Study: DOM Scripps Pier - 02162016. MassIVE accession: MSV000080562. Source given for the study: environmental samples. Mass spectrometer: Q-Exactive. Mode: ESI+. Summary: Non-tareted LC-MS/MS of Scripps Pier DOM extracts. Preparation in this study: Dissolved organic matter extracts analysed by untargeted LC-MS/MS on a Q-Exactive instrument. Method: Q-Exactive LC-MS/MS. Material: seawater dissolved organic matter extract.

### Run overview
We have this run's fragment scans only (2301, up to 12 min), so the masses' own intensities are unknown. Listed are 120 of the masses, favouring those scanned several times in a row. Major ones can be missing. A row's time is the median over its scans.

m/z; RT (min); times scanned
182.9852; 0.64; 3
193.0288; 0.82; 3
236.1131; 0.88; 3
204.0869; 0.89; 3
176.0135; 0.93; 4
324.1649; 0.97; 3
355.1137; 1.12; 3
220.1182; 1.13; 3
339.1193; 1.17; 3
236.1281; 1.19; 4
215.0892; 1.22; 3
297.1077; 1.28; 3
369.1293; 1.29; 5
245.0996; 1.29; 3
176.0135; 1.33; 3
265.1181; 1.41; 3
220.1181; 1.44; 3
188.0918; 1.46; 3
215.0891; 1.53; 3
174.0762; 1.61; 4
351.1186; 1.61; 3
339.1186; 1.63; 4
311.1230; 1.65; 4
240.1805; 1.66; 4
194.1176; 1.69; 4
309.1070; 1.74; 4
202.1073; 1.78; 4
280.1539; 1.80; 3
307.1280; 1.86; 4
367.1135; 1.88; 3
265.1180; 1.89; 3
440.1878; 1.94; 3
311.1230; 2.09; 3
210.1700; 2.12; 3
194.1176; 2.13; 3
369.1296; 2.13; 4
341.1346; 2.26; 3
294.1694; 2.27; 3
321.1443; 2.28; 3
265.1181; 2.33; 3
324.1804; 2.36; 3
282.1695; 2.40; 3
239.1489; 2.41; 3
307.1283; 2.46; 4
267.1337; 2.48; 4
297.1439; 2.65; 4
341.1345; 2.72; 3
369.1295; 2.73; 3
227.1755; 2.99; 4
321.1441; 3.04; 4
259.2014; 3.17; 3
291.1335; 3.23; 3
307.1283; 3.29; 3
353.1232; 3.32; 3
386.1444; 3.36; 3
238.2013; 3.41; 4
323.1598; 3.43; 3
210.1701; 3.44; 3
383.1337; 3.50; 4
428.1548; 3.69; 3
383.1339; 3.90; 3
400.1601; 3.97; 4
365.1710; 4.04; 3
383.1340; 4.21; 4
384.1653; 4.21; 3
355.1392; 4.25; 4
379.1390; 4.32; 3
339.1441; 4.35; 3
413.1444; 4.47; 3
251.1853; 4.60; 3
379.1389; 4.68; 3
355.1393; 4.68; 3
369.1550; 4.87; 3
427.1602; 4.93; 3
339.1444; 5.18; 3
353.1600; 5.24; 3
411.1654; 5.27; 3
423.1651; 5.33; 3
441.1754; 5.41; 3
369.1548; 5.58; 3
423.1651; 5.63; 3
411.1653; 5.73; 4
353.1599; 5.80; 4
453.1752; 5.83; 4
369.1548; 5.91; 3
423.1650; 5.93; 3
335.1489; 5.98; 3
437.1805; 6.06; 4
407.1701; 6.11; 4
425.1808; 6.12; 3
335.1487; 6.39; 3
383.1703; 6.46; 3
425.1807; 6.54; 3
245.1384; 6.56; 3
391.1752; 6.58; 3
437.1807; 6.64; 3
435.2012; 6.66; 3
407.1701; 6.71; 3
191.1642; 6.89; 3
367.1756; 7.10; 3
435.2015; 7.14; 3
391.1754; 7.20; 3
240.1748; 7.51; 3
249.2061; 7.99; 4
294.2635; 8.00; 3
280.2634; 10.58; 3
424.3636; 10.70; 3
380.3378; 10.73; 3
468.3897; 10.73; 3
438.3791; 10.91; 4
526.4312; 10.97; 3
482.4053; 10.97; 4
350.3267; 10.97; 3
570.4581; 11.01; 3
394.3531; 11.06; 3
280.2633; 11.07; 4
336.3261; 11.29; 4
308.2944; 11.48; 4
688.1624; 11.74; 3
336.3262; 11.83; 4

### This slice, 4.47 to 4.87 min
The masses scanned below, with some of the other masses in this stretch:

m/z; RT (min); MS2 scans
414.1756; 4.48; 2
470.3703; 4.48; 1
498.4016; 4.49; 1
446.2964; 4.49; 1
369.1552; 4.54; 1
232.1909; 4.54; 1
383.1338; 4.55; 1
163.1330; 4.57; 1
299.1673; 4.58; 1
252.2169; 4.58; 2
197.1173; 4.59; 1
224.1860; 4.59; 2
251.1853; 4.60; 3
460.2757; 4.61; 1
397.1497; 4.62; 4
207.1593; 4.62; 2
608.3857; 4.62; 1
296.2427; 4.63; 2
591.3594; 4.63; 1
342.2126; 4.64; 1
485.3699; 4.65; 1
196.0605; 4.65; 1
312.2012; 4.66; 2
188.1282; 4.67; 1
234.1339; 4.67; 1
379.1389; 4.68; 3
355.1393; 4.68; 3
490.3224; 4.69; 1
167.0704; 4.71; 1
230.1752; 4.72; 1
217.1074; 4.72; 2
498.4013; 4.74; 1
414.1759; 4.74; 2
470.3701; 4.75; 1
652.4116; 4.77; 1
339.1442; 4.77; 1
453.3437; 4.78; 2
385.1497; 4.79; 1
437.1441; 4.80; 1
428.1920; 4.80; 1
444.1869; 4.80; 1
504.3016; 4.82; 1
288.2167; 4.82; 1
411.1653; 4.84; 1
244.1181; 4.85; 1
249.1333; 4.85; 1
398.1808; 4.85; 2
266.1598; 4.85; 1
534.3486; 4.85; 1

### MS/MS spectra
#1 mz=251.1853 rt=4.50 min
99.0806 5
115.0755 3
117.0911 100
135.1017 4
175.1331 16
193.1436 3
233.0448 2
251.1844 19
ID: C12H27O5+; most likely C12H26O5 as [M+H]+. No structure assigned. Estimated probability 0.99. Class: Organooxygen compounds.
Ranked candidates for C12H26O5 [M+H]+:
CC(O)COCC(C)OC(C)COCC(C)O, p=0.29
Tetrapropylene glycol, CC(O)COC(C)COC(C)COC(C)CO, p=0.18
CC(O)COC(C)COCC(C)OCC(C)O, p=0.17
1-[2-[2-(2-hydroxypropoxy)propoxy]propoxy]propan-2-ol, CC(O)COCC(C)OCC(C)OCC(C)O, p=0.09
3-[3-[3-(3-hydroxypropoxy)propoxy]propoxy]propan-1-ol, OCCCOCCCOCCCOCCCO, p=0.09
other, p=0.18

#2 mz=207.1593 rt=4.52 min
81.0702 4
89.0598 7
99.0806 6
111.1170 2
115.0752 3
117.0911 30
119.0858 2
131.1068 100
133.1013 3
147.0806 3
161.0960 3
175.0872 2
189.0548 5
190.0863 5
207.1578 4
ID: Assigned ions: 131.1068 C7H15O2+, 117.0911 C6H13O2+. C10H23O4+; most likely C10H22O4 as [M+H]+. No structure assigned. Estimated probability 0.96. Class: Organooxygen compounds.

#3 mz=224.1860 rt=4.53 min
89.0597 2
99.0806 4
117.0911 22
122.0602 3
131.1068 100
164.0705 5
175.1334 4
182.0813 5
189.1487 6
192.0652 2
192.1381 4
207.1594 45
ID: Elutes with scan 2, and the two masses fit one molecule, C10H22O4, as [M+H]+ there and [M+NH4]+ here. So this ion is probably C10H26NO4+.
Ranked candidates for C10H22O4 [M+NH4]+:
COCC(C)OCC(C)OCC(C)O, p=0.08
3-[3-(3-methoxypropoxy)propoxy]propan-1-ol, COCCCOCCCOCCCO, p=0.07
1-[1-(2-methoxypropoxy)propan-2-yloxy]propan-2-ol, COC(C)COCC(C)OCC(C)O, p=0.07
1-[2-(2-methoxypropoxy)propoxy]propan-2-ol, COC(C)COC(C)COCC(C)O, p=0.03
other, p=0.75

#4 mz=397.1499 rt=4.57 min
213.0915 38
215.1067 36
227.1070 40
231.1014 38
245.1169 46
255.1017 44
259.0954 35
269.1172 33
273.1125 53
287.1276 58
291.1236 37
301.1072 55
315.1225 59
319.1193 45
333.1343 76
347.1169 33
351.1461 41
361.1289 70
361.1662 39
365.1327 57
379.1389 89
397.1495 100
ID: Fragment formulas: 379.1389 C19H23O8+, 361.1289 C19H21O7+, 333.1343 C18H21O6+, 315.1225 C18H19O5+, 301.1072 C17H17O5+, 287.1276 C17H19O4+. The ion is C19H25O9+. Estimated probability 0.99.

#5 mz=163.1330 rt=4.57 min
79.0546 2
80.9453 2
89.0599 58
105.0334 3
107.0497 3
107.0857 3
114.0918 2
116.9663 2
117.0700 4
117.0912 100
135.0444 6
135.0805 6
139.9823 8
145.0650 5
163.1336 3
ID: Fragments: 117.0912 C6H13O2+, 89.0599 C4H9O2+. C8H19O3+; most likely C8H18O3 as [M+H]+. No structure assigned. Estimated probability 0.99.
Ranked candidates for C8H18O3 [M+H]+:
Diethylene glycol diethyl ether, CCOCCOCCOCC, p=0.31
2,2-diethoxy-1-methoxypropane, CCOC(C)(COC)OCC, p=0.12
1,1,2-triethoxyethane, CCOCC(OCC)OCC, p=0.05
1,1-diethoxy-3-methoxypropane, CCOC(CCOC)OCC, p=0.03
1,1-diethoxy-2-methoxypropane, CCOC(OCC)C(C)OC, p=0.03
other, p=0.46

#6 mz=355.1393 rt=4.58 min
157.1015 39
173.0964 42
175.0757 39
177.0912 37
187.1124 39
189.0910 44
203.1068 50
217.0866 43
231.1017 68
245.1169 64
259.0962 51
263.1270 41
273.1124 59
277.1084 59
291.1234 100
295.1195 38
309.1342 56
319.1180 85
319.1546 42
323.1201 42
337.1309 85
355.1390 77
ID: Peaks explained: 319.1180 C17H19O6+, 291.1234 C16H19O5+, 277.1084 C15H17O5+, 273.1124 C16H17O4+, 245.1169 C15H17O3+, 231.1017 C14H15O3+. C17H23O8+; most likely C17H22O8 as [M+H]+. No structure assigned. Estimated probability 0.92.

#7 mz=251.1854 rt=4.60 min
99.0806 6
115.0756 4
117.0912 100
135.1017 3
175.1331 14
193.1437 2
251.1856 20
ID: Peaks explained: 175.1331 C9H19O3+, 117.0912 C6H13O2+, 99.0806 C6H11O+. The ion is C12H27O5+. Estimated probability 1.00. Class: Organooxygen compounds.

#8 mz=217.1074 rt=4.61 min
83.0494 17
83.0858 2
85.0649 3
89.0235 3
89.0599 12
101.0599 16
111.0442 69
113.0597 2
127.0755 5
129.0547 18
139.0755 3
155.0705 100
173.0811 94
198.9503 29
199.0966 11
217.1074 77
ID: The ion is C10H17O5+. Estimated probability 0.99.

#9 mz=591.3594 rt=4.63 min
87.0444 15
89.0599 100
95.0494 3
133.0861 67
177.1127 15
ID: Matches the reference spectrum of HO-PEG13-OH. Formula C26H54O14, ion [M+H]+, structure OCCOCCOCCOCCOCCOCCOCCOCCOCCOCCOCCOCCOCCO. Regioisomers cannot be ruled out by MS2.

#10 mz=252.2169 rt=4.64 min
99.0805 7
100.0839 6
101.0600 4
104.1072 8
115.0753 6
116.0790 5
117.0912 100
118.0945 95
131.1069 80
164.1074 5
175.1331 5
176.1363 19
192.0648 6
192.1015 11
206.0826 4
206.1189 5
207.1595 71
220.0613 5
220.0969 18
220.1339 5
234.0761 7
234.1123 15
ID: Fragment formulas: 131.1069 C7H15O2+, 117.0912 C6H13O2+. C12H30NO4+; most likely C12H26O4 as [M+NH4]+. No structure assigned. Estimated probability 0.88.

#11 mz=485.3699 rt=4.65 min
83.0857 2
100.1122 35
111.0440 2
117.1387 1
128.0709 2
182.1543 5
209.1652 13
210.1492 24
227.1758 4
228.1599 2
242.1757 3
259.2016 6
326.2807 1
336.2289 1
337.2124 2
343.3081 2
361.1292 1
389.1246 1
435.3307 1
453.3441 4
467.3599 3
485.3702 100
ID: Fragments: 453.3441 C24H45N4O4+, 259.2016 C13H27N2O3+, 210.1492 C12H20NO2+, 209.1652 C12H21N2O+, 182.1543 C11H20NO+, 100.1122 C6H14N+. C25H49N4O5+; most likely C25H48N4O5 as [M+H]+. No structure assigned. Estimated probability 0.98.

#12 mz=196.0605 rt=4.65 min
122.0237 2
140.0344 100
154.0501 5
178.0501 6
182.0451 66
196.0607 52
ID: Peaks explained: 182.0451 C8H8NO4+, 178.0501 C9H8NO3+, 154.0501 C7H8NO3+, 140.0344 C6H6NO3+. C9H10NO4+; most likely C9H9NO4 as [M+H]+. No structure assigned. Estimated probability 0.99. Class: Pyridines and derivatives.
Ranked candidates for C9H9NO4 [M+H]+:
COC(=O)c1cccc(C(=O)OC)n1, p=0.37
other, p=0.63

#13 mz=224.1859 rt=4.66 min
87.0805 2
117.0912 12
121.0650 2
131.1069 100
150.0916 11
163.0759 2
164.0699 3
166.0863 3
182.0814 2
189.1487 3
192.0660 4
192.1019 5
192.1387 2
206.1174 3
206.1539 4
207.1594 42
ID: Elutes with scan 2, and the two masses fit one molecule, C10H22O4, as [M+H]+ there and [M+NH4]+ here. So this ion is probably C10H26NO4+.
Ranked candidates for C10H22O4 [M+NH4]+:
COCC(C)OCC(C)OCC(C)O, p=0.20
1-[1-(2-methoxypropoxy)propan-2-yloxy]propan-2-ol, COC(C)COCC(C)OCC(C)O, p=0.05
3-[3-(3-methoxypropoxy)propoxy]propan-1-ol, COCCCOCCCOCCCO, p=0.04
1-[2-(2-methoxypropoxy)propoxy]propan-2-ol, COC(C)COC(C)COCC(C)O, p=0.04
other, p=0.67

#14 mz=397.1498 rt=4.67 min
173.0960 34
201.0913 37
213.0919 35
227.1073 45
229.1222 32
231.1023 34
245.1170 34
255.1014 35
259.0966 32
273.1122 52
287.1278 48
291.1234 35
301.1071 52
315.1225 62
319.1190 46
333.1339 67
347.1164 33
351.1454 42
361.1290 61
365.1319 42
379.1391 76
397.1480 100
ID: Fragment formulas: 379.1391 C19H23O8+, 361.1290 C19H21O7+, 333.1339 C18H21O6+, 315.1225 C18H19O5+, 301.1071 C17H17O5+, 273.1122 C16H17O4+. The ion is C19H25O9+. Estimated probability 1.00.

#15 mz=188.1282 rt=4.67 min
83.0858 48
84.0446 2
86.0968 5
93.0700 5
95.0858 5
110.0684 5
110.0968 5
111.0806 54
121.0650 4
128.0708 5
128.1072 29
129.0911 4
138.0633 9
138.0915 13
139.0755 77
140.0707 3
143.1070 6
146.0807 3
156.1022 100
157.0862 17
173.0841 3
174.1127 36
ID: Assigned ions: 156.1022 C8H14NO2+, 139.0755 C8H11O2+. C9H18NO3+; most likely C9H17NO3 as [M+H]+. No structure assigned. Estimated probability 0.93. Class: Fatty Acyls.
Ranked candidates for C9H17NO3 [M+H]+:
methyl 8-amino-8-oxooctanoate, COC(=O)CCCCCCC(N)=O, p=0.35
9-amino-9-oxononanoic acid, NC(=O)CCCCCCCC(=O)O, p=0.04
other, p=0.61

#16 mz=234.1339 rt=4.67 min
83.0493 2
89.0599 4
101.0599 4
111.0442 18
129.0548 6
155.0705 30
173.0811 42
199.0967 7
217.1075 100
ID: Assigned ions: 217.1075 C10H17O5+, 199.0967 C10H15O4+, 173.0811 C8H13O4+, 155.0705 C8H11O3+, 129.0548 C6H9O3+, 111.0442 C6H7O2+. The ion is C10H20NO5+. Estimated probability 1.00.

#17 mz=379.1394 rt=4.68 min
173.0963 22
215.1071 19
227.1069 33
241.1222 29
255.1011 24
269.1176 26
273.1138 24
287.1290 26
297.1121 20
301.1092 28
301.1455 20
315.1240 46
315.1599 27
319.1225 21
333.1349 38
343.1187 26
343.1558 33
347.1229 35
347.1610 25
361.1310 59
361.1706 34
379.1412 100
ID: Peaks explained: 333.1349 C18H21O6+, 315.1240 C18H19O5+, 241.1222 C16H17O2+, 227.1069 C15H15O2+. The ion is C19H23O8+. Estimated probability 0.94.

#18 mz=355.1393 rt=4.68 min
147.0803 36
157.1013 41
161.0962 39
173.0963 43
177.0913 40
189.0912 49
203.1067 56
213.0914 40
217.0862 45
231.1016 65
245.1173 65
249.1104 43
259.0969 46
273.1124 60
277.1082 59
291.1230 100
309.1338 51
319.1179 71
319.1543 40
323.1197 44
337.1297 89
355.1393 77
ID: Peaks explained: 337.1297 C17H21O7+, 291.1230 C16H19O5+. C17H23O8+; most likely C17H22O8 as [M+H]+. No structure assigned. Estimated probability 0.93.

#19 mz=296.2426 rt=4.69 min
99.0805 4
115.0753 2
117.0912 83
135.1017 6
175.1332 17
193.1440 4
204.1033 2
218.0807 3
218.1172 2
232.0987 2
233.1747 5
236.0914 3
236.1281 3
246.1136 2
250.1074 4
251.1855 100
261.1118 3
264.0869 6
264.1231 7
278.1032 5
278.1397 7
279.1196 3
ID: Losses from the precursor: C2H7N to 251.1855. Small ions: 135.1017 C6H15O3+.

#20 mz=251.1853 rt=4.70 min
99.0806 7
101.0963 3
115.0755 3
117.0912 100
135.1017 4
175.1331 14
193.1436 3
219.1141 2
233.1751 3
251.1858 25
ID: Fragment formulas: 175.1331 C9H19O3+, 117.0912 C6H13O2+. The ion is C12H27O5+. Estimated probability 1.00. Class: Organooxygen compounds.

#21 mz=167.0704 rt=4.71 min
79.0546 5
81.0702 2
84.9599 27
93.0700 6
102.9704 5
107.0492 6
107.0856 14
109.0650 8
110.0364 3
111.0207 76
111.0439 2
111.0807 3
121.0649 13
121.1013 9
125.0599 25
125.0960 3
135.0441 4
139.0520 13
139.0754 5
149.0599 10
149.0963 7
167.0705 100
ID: Fragments: 149.0599 C9H9O2+, 125.0599 C7H9O2+, 121.0649 C8H9O+, 109.0650 C7H9O+. C9H11O3+; most likely C9H10O3 as [M+H]+. No structure assigned.

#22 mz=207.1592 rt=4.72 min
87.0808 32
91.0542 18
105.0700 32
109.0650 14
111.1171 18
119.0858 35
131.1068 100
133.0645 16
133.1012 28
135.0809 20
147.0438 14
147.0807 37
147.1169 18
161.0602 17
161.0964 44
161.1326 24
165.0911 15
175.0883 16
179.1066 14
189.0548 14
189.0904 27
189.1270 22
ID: Peaks explained: 131.1068 C7H15O2+, 119.0858 C9H11+. C10H23O4+; most likely C10H22O4 as [M+H]+. No structure assigned.

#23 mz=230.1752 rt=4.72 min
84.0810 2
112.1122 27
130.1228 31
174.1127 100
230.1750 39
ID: Fragment formulas: 174.1127 C8H16NO3+, 130.1228 C7H16NO+. Likely Icaridin, CCC(C)OC(=O)N1CCCCC1CCO (C12H23NO3, [M+H]+). Estimated probability 0.81. Class: Piperidines.
Ranked candidates for C12H23NO3 [M+H]+:
Icaridin, CCC(C)OC(=O)N1CCCCC1CCO, p=0.81
other, p=0.19

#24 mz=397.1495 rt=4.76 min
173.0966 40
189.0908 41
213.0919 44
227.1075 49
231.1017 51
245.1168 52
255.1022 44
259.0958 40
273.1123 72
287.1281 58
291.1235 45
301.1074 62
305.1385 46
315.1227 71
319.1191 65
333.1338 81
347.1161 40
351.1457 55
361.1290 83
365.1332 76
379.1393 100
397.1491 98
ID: Peaks explained: 379.1393 C19H23O8+, 361.1290 C19H21O7+. The ion is C19H25O9+. Estimated probability 1.00.

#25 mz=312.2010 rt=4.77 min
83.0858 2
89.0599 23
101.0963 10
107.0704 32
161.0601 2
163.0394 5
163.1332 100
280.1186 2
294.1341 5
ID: Assigned ions: 163.1332 C8H19O3+, 107.0704 C4H11O3+, 101.0963 C6H13O+, 89.0599 C4H9O2+. C13H30NO7+; most likely C13H26O7 as [M+NH4]+. No structure assigned. Estimated probability 0.93.
Ranked candidates for C13H26O7 [M+NH4]+:
CCCCOCCOCCOC1OCC(O)C(O)C1O (in silico), p=0.11
other, p=0.89

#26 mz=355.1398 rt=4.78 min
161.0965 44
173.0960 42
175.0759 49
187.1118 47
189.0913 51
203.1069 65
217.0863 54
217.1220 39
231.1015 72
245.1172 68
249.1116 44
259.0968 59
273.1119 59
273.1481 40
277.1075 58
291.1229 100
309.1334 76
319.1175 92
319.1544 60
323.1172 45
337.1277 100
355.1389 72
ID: Peaks explained: 337.1277 C17H21O7+, 319.1175 C17H19O6+, 291.1229 C16H19O5+. C17H23O8+; most likely C17H22O8 as [M+H]+. No structure assigned. Estimated probability 0.92.

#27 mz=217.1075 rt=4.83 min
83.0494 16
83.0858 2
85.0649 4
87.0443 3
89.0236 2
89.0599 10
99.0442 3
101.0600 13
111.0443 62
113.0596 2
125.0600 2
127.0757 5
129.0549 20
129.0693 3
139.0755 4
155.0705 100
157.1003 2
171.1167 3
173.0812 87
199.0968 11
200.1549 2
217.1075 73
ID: Peaks explained: 173.0812 C8H13O4+, 155.0705 C8H11O3+, 111.0443 C6H7O2+. The ion is C10H17O5+. May be an in-source fragment. Estimated probability 0.99.

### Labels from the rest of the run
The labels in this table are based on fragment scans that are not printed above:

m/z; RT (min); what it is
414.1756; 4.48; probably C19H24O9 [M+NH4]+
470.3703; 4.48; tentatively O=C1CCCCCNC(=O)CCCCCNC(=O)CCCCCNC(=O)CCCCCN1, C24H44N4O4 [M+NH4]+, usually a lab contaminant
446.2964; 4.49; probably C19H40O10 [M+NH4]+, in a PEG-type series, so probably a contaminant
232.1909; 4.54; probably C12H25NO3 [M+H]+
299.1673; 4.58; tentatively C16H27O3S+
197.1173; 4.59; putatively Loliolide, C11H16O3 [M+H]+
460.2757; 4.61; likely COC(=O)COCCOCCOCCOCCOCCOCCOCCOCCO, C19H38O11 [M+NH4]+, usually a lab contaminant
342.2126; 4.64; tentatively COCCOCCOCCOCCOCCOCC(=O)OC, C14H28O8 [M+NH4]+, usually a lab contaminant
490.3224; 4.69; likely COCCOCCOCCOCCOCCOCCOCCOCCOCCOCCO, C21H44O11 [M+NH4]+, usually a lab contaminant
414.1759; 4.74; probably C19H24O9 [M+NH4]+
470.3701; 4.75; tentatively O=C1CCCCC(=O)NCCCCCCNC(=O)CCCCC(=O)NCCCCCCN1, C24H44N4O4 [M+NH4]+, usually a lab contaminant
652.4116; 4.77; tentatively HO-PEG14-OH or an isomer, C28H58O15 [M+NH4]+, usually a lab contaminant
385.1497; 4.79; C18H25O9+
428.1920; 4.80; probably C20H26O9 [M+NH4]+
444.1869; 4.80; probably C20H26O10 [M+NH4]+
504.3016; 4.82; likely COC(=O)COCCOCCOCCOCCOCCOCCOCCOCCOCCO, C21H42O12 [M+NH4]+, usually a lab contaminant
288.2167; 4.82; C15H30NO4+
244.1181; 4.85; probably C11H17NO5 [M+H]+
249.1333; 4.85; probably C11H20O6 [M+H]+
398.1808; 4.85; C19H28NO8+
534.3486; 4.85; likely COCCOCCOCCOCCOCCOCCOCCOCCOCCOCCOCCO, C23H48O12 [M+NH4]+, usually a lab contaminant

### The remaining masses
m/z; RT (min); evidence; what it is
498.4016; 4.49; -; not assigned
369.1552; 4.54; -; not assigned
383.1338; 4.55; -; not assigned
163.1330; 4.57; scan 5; probably C8H18O3 [M+H]+
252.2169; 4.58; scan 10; probably C12H26O4 [M+NH4]+
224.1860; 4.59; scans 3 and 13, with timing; probably [M+NH4]+ of the molecule that gives 207.1593 (C10H22O4)
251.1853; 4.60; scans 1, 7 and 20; probably C12H26O5 [M+H]+
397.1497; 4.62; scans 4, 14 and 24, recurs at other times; C19H25O9+ (perhaps background, or a peak's tail)
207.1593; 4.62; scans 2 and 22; probably C10H22O4 [M+H]+
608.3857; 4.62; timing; probably [M+NH4]+ of the molecule that gives 591.3594 (putatively HO-PEG13-OH), usually a lab contaminant
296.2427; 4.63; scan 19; not assigned
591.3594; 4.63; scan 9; putatively HO-PEG13-OH, C26H54O14 [M+H]+, usually a lab contaminant
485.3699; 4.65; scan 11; probably C25H48N4O5 [M+H]+
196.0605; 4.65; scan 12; probably C9H9NO4 [M+H]+
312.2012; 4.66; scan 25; probably C13H26O7 [M+NH4]+
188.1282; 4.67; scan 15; probably C9H17NO3 [M+H]+
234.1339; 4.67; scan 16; C10H20NO5+
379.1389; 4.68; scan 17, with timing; probably [M+H-H2O]+ of the molecule that gives 414.1759 (C19H24O9)
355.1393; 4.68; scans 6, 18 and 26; probably C17H22O8 [M+H]+
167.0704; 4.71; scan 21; probably C9H10O3 [M+H]+
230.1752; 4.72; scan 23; likely Icaridin, C12H23NO3 [M+H]+
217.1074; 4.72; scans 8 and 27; C10H17O5+
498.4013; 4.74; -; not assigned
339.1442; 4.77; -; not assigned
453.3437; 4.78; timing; probably [M+H]+ of the molecule that gives 470.3701 (tentatively O=C1CCCCC(=O)NCCCCCCNC(=O)CCCCC(=O)NCCCCCCN1), usually a lab contaminant
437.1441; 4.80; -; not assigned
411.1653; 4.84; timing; probably [M+H]+ of the molecule that gives 428.1920 (C20H26O9)
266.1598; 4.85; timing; probably [M+NH4]+ of the molecule that gives 249.1333 (C11H20O6)

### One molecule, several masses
- At 4.62 min, 2 masses probably come from one molecule, C10H22O4: 207.1593 [M+H]+ and 224.1860 [M+NH4]+.
- At 4.63 min, 2 masses probably come from one molecule, putatively HO-PEG13-OH (C26H54O14), usually a lab contaminant: 591.3594 [M+H]+ and 608.3857 [M+NH4]+.
- At 4.74 min, 2 masses probably come from one molecule, C19H24O9: 414.1759 [M+NH4]+ and 379.1389 [M+H-H2O]+.
- At 4.75 min, 2 masses probably come from one molecule, tentatively O=C1CCCCC(=O)NCCCCCCNC(=O)CCCCC(=O)NCCCCCCN1 (C24H44N4O4), usually a lab contaminant: 470.3701 [M+NH4]+ and 453.3437 [M+H]+.
- At 4.80 min, 2 masses probably come from one molecule, C20H26O9: 428.1920 [M+NH4]+ and 411.1653 [M+H]+.
- At 4.85 min, 2 masses probably come from one molecule, C11H20O6: 249.1333 [M+H]+ and 266.1598 [M+NH4]+.